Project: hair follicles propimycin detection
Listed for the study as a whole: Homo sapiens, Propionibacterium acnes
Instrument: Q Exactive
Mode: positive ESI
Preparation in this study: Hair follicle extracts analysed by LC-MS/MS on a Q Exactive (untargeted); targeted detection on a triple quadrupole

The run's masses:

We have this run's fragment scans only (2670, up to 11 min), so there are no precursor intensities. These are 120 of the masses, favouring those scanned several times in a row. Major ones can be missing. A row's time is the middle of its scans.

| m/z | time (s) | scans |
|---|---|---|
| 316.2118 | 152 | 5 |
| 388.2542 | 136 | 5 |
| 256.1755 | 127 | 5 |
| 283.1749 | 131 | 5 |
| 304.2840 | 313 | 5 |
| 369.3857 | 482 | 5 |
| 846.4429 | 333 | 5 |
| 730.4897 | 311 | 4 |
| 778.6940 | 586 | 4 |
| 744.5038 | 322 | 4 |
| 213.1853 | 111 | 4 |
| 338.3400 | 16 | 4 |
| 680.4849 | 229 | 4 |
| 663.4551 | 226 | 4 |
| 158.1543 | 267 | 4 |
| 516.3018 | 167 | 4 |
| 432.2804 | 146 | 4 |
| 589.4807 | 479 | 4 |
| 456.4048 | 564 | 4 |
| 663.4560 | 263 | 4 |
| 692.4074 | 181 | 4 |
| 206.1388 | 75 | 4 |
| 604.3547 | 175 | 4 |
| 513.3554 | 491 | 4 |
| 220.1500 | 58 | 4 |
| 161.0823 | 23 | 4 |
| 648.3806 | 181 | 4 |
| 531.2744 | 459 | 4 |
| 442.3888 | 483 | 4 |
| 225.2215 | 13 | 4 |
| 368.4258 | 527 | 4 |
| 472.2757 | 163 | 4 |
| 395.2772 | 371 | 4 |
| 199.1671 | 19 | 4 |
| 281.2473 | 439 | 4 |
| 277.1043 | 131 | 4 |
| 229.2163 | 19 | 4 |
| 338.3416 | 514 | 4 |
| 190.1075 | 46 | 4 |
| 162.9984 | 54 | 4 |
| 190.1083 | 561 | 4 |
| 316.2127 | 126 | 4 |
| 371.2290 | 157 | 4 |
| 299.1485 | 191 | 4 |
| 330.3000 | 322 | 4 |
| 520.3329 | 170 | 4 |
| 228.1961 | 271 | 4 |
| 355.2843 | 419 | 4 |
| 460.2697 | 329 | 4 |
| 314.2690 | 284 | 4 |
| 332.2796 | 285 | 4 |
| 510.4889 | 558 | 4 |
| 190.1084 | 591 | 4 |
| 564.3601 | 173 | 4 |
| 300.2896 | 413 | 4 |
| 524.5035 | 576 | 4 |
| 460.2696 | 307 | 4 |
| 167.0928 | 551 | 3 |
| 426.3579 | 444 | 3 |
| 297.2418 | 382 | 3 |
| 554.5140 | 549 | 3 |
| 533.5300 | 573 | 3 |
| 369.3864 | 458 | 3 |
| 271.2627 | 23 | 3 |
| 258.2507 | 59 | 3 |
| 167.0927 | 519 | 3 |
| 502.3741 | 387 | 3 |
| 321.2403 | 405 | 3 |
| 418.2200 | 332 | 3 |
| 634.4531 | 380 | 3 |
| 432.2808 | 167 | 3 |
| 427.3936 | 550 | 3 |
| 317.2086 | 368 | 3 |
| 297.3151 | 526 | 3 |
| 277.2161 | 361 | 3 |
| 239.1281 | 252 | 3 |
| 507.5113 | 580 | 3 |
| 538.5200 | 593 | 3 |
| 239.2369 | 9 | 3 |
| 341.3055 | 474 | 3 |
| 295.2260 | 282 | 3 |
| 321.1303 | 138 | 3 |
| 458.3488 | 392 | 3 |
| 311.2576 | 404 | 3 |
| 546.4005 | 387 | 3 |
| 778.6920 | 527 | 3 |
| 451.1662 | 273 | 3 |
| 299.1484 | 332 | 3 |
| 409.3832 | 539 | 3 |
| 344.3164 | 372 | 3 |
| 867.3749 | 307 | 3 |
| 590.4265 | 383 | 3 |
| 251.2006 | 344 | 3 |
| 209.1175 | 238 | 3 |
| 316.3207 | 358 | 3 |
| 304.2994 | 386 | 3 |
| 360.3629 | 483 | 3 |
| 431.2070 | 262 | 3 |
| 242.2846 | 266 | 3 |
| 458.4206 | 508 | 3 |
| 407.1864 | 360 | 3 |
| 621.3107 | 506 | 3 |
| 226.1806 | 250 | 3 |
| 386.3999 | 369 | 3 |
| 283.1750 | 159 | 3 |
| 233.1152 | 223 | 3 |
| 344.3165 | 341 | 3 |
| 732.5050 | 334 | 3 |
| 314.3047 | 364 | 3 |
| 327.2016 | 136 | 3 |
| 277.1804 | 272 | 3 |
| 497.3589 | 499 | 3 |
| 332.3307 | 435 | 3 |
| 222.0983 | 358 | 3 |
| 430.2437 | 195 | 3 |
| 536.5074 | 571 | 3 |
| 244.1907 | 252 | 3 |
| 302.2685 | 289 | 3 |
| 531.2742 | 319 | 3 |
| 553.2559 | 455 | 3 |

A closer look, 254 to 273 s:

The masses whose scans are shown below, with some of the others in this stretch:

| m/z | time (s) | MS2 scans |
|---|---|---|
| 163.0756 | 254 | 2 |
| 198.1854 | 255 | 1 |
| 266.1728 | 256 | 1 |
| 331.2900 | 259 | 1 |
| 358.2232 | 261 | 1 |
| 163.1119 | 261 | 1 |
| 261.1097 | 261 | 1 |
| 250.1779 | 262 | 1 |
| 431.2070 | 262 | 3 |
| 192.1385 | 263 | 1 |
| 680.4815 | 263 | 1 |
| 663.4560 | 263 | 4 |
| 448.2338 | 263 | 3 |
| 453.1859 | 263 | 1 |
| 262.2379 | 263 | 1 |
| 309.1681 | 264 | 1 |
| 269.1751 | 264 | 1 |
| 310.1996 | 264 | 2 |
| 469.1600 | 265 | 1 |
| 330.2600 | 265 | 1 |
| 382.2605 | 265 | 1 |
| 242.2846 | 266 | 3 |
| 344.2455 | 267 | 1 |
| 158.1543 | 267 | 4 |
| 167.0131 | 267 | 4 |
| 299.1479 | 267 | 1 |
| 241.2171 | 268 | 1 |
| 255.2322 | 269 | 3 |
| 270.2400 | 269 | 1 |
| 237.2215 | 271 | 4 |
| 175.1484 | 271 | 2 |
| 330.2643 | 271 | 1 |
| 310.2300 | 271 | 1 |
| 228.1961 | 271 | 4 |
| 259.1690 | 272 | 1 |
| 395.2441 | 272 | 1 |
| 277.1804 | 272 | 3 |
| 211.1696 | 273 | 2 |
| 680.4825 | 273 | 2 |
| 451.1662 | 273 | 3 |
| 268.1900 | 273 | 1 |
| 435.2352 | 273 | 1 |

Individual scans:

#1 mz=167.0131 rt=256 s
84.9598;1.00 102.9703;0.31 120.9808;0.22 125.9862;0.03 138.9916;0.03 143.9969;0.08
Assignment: Likely inorganic or metal-containing ion. Confidence 0.80.

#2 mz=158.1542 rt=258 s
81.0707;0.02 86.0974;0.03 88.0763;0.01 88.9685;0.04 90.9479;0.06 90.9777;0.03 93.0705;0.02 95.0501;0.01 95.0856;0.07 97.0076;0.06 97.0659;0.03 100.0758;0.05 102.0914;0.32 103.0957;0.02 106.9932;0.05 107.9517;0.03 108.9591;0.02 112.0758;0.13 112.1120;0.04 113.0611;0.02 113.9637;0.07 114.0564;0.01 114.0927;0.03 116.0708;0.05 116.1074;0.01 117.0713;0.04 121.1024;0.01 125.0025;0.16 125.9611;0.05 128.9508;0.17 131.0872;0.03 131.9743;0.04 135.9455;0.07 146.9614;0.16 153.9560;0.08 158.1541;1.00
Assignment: Tentative composition C9H20NO+.

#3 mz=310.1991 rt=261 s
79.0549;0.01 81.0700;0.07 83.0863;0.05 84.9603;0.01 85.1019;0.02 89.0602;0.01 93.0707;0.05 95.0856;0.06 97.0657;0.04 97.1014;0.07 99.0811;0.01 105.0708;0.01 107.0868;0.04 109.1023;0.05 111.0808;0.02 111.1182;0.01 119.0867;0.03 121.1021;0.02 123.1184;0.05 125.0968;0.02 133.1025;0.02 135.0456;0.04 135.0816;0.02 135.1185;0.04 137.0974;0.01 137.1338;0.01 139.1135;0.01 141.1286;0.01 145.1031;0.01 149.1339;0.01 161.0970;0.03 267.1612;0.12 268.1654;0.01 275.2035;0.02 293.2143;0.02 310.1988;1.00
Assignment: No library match. No formula scored well. Small ions: 125.0968 C8H13O+, 111.0808 C7H11O+, 105.0708 C8H9+, 99.0811 C6H11O+, 97.1014 C7H13+, 97.0657 C6H9O+, 95.0856 C7H11+, 93.0707 C7H9+, 89.0602 C4H9O2+, 85.1019 C6H13+, 83.0863 C6H11+, 81.0700 C6H9+, 79.0549 C6H7+.

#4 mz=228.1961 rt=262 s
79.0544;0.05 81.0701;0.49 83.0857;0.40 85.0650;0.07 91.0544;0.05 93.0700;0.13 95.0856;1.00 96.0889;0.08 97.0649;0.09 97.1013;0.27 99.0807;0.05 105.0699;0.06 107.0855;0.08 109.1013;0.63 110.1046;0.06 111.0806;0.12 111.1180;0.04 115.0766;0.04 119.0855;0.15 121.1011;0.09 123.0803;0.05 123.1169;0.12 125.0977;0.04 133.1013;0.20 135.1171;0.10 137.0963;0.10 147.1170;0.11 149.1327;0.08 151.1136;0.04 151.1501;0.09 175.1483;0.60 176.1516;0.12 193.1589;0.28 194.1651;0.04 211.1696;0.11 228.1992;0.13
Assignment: The ion is C13H26NO2+. Confidence 1.00.
Assigned peaks:
79.0544: C6H7+
81.0701: C6H9+
83.0857: C6H11+
85.0650: C5H9O+
91.0544: C7H7+
93.0700: C7H9+
95.0856: C7H11+
97.0649: C6H9O+
97.1013: C7H13+
99.0807: C6H11O+
105.0699: C8H9+
107.0855: C8H11+
109.1013: C8H13+
111.0806: C7H11O+
119.0855: C9H11+
123.0803: C8H11O+
133.1013: C10H13+
147.1170: C11H15+
149.1327: C11H17+
175.1483: C13H19+
193.1589: C13H21O+
211.1696: C13H23O2+

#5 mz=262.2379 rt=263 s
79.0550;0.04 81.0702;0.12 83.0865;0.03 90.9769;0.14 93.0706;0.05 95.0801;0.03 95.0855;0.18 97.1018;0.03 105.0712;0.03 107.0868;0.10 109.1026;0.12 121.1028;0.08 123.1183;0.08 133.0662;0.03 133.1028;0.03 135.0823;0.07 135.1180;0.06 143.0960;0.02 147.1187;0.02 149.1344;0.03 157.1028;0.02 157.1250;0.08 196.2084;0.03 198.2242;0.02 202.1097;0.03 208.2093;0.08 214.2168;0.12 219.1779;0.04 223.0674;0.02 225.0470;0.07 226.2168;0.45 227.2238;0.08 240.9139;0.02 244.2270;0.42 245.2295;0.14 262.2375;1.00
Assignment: The ion is C14H32NO3+. Confidence 0.94.
Assigned peaks:
79.0550: C6H7+
81.0702: C6H9+
83.0865: C6H11+
93.0706: C7H9+
95.0855: C7H11+
97.1018: C7H13+
214.2168: C13H28NO+
226.2168: C14H28NO+
244.2270: C14H30NO2+
262.2375: C14H32NO3+ precursor

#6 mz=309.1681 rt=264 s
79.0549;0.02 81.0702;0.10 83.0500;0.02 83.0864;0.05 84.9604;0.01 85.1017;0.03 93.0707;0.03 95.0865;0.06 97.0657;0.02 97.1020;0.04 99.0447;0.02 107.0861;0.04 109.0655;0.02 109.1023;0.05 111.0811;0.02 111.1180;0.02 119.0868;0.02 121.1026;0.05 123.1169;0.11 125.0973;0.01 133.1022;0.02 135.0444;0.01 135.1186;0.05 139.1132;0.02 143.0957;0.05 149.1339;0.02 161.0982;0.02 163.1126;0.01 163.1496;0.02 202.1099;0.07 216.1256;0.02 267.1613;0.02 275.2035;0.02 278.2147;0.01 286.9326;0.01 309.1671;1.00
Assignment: Tentative composition C15H26NaO5+. Another ion of the same compound would help confirm this. Confidence 0.57.
Assigned peaks:
79.0549: C6H7+
81.0702: C6H9+
83.0500: C5H7O+
83.0864: C6H11+
85.1017: C6H13+
93.0707: C7H9+
95.0865: C7H11+
97.0657: C6H9O+
97.1020: C7H13+
99.0447: C5H7O2+
107.0861: C8H11+
109.0655: C7H9O+
111.0811: C7H11O+
133.1022: C10H13+
135.0444: C8H7O2+
163.1126: C11H15O+
309.1671: C15H26NaO5+ precursor

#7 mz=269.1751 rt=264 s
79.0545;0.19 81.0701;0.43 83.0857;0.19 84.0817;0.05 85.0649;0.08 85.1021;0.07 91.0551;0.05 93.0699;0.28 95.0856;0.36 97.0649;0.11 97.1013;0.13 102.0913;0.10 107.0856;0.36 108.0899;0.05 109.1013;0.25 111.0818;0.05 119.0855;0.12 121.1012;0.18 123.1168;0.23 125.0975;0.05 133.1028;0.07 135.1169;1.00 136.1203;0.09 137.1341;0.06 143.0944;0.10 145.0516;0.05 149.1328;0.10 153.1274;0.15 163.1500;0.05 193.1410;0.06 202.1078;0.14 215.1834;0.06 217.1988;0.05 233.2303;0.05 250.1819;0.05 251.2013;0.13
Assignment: The ion is C15H25O4+. Confidence 1.00.
Assigned peaks:
79.0545: C6H7+
81.0701: C6H9+
83.0857: C6H11+
85.0649: C5H9O+
85.1021: C6H13+
91.0551: C7H7+
93.0699: C7H9+
95.0856: C7H11+
97.0649: C6H9O+
97.1013: C7H13+
107.0856: C8H11+
109.1013: C8H13+
119.0855: C9H11+
149.1328: C11H17+
153.1274: C10H17O+

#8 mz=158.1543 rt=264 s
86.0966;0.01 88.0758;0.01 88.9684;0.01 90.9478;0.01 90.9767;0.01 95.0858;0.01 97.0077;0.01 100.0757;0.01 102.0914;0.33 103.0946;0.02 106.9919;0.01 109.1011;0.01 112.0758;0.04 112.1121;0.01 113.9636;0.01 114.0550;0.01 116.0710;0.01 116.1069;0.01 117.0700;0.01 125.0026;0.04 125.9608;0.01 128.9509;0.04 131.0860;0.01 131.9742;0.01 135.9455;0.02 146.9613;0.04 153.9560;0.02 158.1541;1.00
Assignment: Ion C9H20NO+, likely [M+H]+ of C9H19NO; structure open. Confidence 0.94.
Assigned peaks:
95.0858: C7H11+
102.0914: C5H12NO+
158.1541: C9H20NO+ precursor

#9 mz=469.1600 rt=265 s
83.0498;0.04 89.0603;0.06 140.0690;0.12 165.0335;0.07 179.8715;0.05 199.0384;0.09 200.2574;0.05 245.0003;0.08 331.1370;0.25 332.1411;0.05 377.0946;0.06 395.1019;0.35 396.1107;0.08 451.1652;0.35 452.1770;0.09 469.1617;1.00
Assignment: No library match. No formula scored well. Small ions: 89.0603 C4H9O2+, 83.0498 C5H7O+. Possible markers: 89.0603 (polyethylene glycol unit).

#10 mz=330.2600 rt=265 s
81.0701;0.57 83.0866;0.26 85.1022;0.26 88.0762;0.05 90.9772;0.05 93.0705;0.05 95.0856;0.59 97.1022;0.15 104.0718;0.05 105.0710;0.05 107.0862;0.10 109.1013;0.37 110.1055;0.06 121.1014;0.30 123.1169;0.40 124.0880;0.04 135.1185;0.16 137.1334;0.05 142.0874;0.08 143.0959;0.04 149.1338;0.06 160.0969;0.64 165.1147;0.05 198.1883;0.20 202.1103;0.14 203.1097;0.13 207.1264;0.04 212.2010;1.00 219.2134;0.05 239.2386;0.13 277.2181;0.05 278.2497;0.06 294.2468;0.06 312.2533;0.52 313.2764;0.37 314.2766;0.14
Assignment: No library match. No formula scored well. Small ions: 109.1013 C8H13+, 107.0862 C8H11+, 95.0856 C7H11+, 81.0701 C6H9+.

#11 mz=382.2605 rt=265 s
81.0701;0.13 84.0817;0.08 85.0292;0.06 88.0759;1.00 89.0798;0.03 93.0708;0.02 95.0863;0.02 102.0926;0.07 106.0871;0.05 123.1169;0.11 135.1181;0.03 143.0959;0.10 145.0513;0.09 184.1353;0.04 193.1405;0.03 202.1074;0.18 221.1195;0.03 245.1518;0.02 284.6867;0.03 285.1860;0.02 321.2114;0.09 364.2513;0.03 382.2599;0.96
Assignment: Tentative composition C21H36NO5+. Confidence 0.69.
Assigned peaks:
81.0701: C6H9+
84.0817: C5H10N+
85.0292: C4H5O2+
88.0759: C4H10NO+
106.0871: C4H12NO2+
202.1074: C9H16NO4+
382.2599: C21H36NO5+ precursor

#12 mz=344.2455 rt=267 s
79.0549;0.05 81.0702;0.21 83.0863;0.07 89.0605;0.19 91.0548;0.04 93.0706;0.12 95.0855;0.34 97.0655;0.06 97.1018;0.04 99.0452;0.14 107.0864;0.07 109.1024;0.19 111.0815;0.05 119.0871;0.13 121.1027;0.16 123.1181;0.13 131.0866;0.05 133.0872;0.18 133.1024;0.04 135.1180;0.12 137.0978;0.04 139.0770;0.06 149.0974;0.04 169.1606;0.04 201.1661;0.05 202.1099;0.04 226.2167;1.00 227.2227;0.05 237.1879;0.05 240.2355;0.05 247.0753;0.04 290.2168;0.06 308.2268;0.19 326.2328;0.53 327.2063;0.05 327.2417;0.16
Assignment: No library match. No formula scored well. Small ions: 107.0864 C8H11+, 97.0655 C6H9O+, 95.0855 C7H11+, 93.0706 C7H9+, 89.0605 C4H9O2+, 83.0863 C6H11+, 81.0702 C6H9+, 79.0549 C6H7+. Possible markers: 89.0605 (polyethylene glycol unit).

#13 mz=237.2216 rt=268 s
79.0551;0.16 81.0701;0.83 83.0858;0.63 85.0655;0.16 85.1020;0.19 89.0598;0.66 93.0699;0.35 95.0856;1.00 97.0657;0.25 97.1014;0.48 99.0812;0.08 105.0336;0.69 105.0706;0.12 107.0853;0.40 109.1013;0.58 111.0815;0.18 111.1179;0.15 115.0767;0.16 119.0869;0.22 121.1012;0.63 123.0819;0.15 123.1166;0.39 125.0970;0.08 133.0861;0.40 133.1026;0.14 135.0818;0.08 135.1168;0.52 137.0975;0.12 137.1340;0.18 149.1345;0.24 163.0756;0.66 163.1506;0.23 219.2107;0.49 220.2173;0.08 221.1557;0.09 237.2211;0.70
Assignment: The ion is C16H29O+. Confidence 1.00.
Assigned peaks:
79.0551: C6H7+
81.0701: C6H9+
83.0858: C6H11+
85.0655: C5H9O+
85.1020: C6H13+
93.0699: C7H9+
95.0856: C7H11+
97.0657: C6H9O+
97.1014: C7H13+
99.0812: C6H11O+
105.0706: C8H9+
107.0853: C8H11+
109.1013: C8H13+
111.1179: C8H15+
125.0970: C8H13O+
219.2107: C16H27+
237.2211: C16H29O+ precursor

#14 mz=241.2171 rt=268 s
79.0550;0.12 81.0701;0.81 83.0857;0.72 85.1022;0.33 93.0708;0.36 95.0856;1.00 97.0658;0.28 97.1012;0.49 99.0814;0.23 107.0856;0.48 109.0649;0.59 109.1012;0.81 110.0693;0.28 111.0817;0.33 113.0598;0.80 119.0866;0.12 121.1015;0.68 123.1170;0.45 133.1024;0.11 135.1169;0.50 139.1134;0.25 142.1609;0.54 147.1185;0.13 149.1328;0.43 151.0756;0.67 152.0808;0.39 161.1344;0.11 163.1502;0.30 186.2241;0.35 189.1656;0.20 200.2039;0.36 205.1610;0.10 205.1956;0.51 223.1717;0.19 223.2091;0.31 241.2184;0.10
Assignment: Ion C15H29O2+, likely [M+H]+ of C15H28O2; structure open. Confidence 0.82.
Assigned peaks:
79.0550: C6H7+
81.0701: C6H9+
83.0857: C6H11+
85.1022: C6H13+
93.0708: C7H9+
95.0856: C7H11+
97.0658: C6H9O+
97.1012: C7H13+
99.0814: C6H11O+
107.0856: C8H11+
109.0649: C7H9O+
109.1012: C8H13+
113.0598: C6H9O2+
205.1956: C15H25+
241.2184: C15H29O2+ precursor

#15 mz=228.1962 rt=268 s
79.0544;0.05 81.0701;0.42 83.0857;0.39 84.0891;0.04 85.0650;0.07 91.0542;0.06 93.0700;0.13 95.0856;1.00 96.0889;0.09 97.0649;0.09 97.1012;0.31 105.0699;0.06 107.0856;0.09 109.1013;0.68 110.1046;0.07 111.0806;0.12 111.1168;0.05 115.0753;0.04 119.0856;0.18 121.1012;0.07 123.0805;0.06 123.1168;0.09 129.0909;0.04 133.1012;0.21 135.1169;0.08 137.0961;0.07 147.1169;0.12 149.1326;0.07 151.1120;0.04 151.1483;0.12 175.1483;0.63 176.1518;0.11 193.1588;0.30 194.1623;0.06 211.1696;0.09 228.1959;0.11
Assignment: The ion is C13H26NO2+. Confidence 1.00. Class: Fatty Acyls.
Assigned peaks:
79.0544: C6H7+
81.0701: C6H9+
83.0857: C6H11+
85.0650: C5H9O+
91.0542: C7H7+
93.0700: C7H9+
95.0856: C7H11+
97.0649: C6H9O+
97.1012: C7H13+
105.0699: C8H9+
107.0856: C8H11+
109.1013: C8H13+
111.0806: C7H11O+
111.1168: C8H15+
115.0753: C6H11O2+
119.0856: C9H11+
123.0805: C8H11O+
133.1012: C10H13+
147.1169: C11H15+
149.1326: C11H17+
151.1483: C11H19+
175.1483: C13H19+
193.1588: C13H21O+
211.1696: C13H23O2+
228.1959: C13H26NO2+ precursor

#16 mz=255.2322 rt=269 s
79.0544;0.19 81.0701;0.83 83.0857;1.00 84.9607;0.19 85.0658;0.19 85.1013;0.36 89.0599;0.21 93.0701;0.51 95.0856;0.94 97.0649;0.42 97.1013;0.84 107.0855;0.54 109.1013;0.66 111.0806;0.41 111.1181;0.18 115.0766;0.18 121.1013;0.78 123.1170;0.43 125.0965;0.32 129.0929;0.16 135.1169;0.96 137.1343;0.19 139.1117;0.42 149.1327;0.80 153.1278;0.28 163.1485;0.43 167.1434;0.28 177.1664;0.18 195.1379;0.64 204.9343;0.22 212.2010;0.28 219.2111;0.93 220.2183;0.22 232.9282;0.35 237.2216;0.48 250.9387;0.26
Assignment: The ion is C16H31O2+. Confidence 1.00. Class: Fatty Acyls.
Assigned peaks:
79.0544: C6H7+
81.0701: C6H9+
83.0857: C6H11+
85.0658: C5H9O+
85.1013: C6H13+
93.0701: C7H9+
95.0856: C7H11+
97.0649: C6H9O+
97.1013: C7H13+
107.0855: C8H11+
109.1013: C8H13+
111.0806: C7H11O+
125.0965: C8H13O+
139.1117: C9H15O+
153.1278: C10H17O+
167.1434: C11H19O+
219.2111: C16H27+
237.2216: C16H29O+

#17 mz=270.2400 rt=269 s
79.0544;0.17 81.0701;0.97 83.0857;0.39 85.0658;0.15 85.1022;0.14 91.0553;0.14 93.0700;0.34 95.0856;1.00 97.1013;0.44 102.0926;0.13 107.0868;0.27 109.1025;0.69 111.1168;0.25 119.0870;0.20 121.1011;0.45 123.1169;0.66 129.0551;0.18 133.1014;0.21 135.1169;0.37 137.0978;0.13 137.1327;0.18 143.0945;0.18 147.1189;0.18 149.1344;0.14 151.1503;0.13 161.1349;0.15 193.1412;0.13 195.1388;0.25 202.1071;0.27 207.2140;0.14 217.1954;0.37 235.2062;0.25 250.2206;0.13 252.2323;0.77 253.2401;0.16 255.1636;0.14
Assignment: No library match. No formula scored well.

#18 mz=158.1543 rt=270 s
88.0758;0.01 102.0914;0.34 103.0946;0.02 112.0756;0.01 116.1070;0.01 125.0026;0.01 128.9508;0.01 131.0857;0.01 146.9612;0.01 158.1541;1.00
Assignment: Ion C9H20NO+, likely [M+H]+ of C9H19NO; structure open. Confidence 0.94.
Assigned peaks:
102.0914: C5H12NO+
158.1541: C9H20NO+ precursor

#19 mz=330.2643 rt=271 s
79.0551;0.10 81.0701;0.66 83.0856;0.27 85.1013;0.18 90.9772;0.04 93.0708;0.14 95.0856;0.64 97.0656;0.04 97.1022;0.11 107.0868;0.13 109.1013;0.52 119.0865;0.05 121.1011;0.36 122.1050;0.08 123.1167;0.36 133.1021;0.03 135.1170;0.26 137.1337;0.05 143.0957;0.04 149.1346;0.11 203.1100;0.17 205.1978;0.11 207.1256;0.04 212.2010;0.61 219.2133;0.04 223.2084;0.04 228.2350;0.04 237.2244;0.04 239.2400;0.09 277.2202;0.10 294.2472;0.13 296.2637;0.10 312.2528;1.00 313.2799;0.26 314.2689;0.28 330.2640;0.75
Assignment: The ion is C18H36NO4+. Confidence 1.00.
Assigned peaks:
79.0551: C6H7+
81.0701: C6H9+
83.0856: C6H11+
85.1013: C6H13+
93.0708: C7H9+
95.0856: C7H11+
97.0656: C6H9O+
97.1022: C7H13+
109.1013: C8H13+
119.0865: C9H11+
212.2010: C13H26NO+
312.2528: C18H34NO3+
330.2640: C18H36NO4+ precursor

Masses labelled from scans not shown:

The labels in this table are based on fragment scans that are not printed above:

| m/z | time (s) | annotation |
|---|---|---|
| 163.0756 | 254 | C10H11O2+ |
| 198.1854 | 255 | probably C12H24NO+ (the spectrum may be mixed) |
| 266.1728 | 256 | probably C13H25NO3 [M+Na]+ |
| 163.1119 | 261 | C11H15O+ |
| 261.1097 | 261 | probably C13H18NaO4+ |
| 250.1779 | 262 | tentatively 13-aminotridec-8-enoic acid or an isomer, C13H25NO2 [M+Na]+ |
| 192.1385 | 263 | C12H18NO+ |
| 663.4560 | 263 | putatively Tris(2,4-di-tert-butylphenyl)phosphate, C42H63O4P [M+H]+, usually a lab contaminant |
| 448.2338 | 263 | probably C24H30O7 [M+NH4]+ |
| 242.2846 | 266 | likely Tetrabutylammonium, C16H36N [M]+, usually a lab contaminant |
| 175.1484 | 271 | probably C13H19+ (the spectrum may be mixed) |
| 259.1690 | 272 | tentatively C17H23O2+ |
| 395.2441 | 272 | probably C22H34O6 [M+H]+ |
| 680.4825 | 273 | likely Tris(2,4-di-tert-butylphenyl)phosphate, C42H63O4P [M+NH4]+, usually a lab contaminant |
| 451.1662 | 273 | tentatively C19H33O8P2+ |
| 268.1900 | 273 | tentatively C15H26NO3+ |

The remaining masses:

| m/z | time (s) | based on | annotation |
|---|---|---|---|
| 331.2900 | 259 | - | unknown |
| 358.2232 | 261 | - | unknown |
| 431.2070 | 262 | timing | probably [M+H]+ of the molecule that gives 448.2338 (C24H30O7) |
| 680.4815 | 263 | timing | probably [M+NH4]+ of the molecule that gives 663.4560 (putatively Tris(2,4-di-tert-butylphenyl)phosphate), usually a lab contaminant |
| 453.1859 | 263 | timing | probably [M+Na]+ of the molecule that gives 448.2338 (C24H30O7) |
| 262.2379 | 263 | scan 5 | C14H32NO3+ |
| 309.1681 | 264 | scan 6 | tentatively C15H26NaO5+ |
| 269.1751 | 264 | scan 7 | C15H25O4+ |
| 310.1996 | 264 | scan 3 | unknown |
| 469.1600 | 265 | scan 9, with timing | probably [M+K]+ of the molecule that gives 448.2338 (C24H30O7) |
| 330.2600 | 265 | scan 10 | unknown |
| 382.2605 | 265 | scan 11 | tentatively C21H36NO5+ |
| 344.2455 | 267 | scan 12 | unknown |
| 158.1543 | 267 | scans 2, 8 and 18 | probably C9H19NO [M+H]+ |
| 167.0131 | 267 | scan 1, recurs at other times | probably an inorganic or metal-containing ion (perhaps background, or a peak's tail) |
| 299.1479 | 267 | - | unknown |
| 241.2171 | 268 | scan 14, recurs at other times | probably C15H28O2 [M+H]+ (perhaps background, or a peak's tail) |
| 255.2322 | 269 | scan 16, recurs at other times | C16H31O2+ (perhaps background, or a peak's tail) |
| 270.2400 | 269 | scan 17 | unknown |
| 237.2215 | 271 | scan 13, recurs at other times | C16H29O+ (perhaps background, or a peak's tail) |
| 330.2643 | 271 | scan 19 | C18H36NO4+ |
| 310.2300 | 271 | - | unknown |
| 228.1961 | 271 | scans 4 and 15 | C13H26NO2+ |
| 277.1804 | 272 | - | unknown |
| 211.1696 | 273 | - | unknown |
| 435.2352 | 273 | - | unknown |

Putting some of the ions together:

- At 263 s, 2 masses probably come from one molecule, putatively Tris(2,4-di-tert-butylphenyl)phosphate (C42H63O4P), usually a lab contaminant: 663.4560 [M+H]+ and 680.4815 [M+NH4]+.
- At 263 s, 4 masses probably come from one molecule, C24H30O7: 448.2338 [M+NH4]+, 431.2070 [M+H]+, 453.1859 [M+Na]+ and 469.1600 [M+K]+.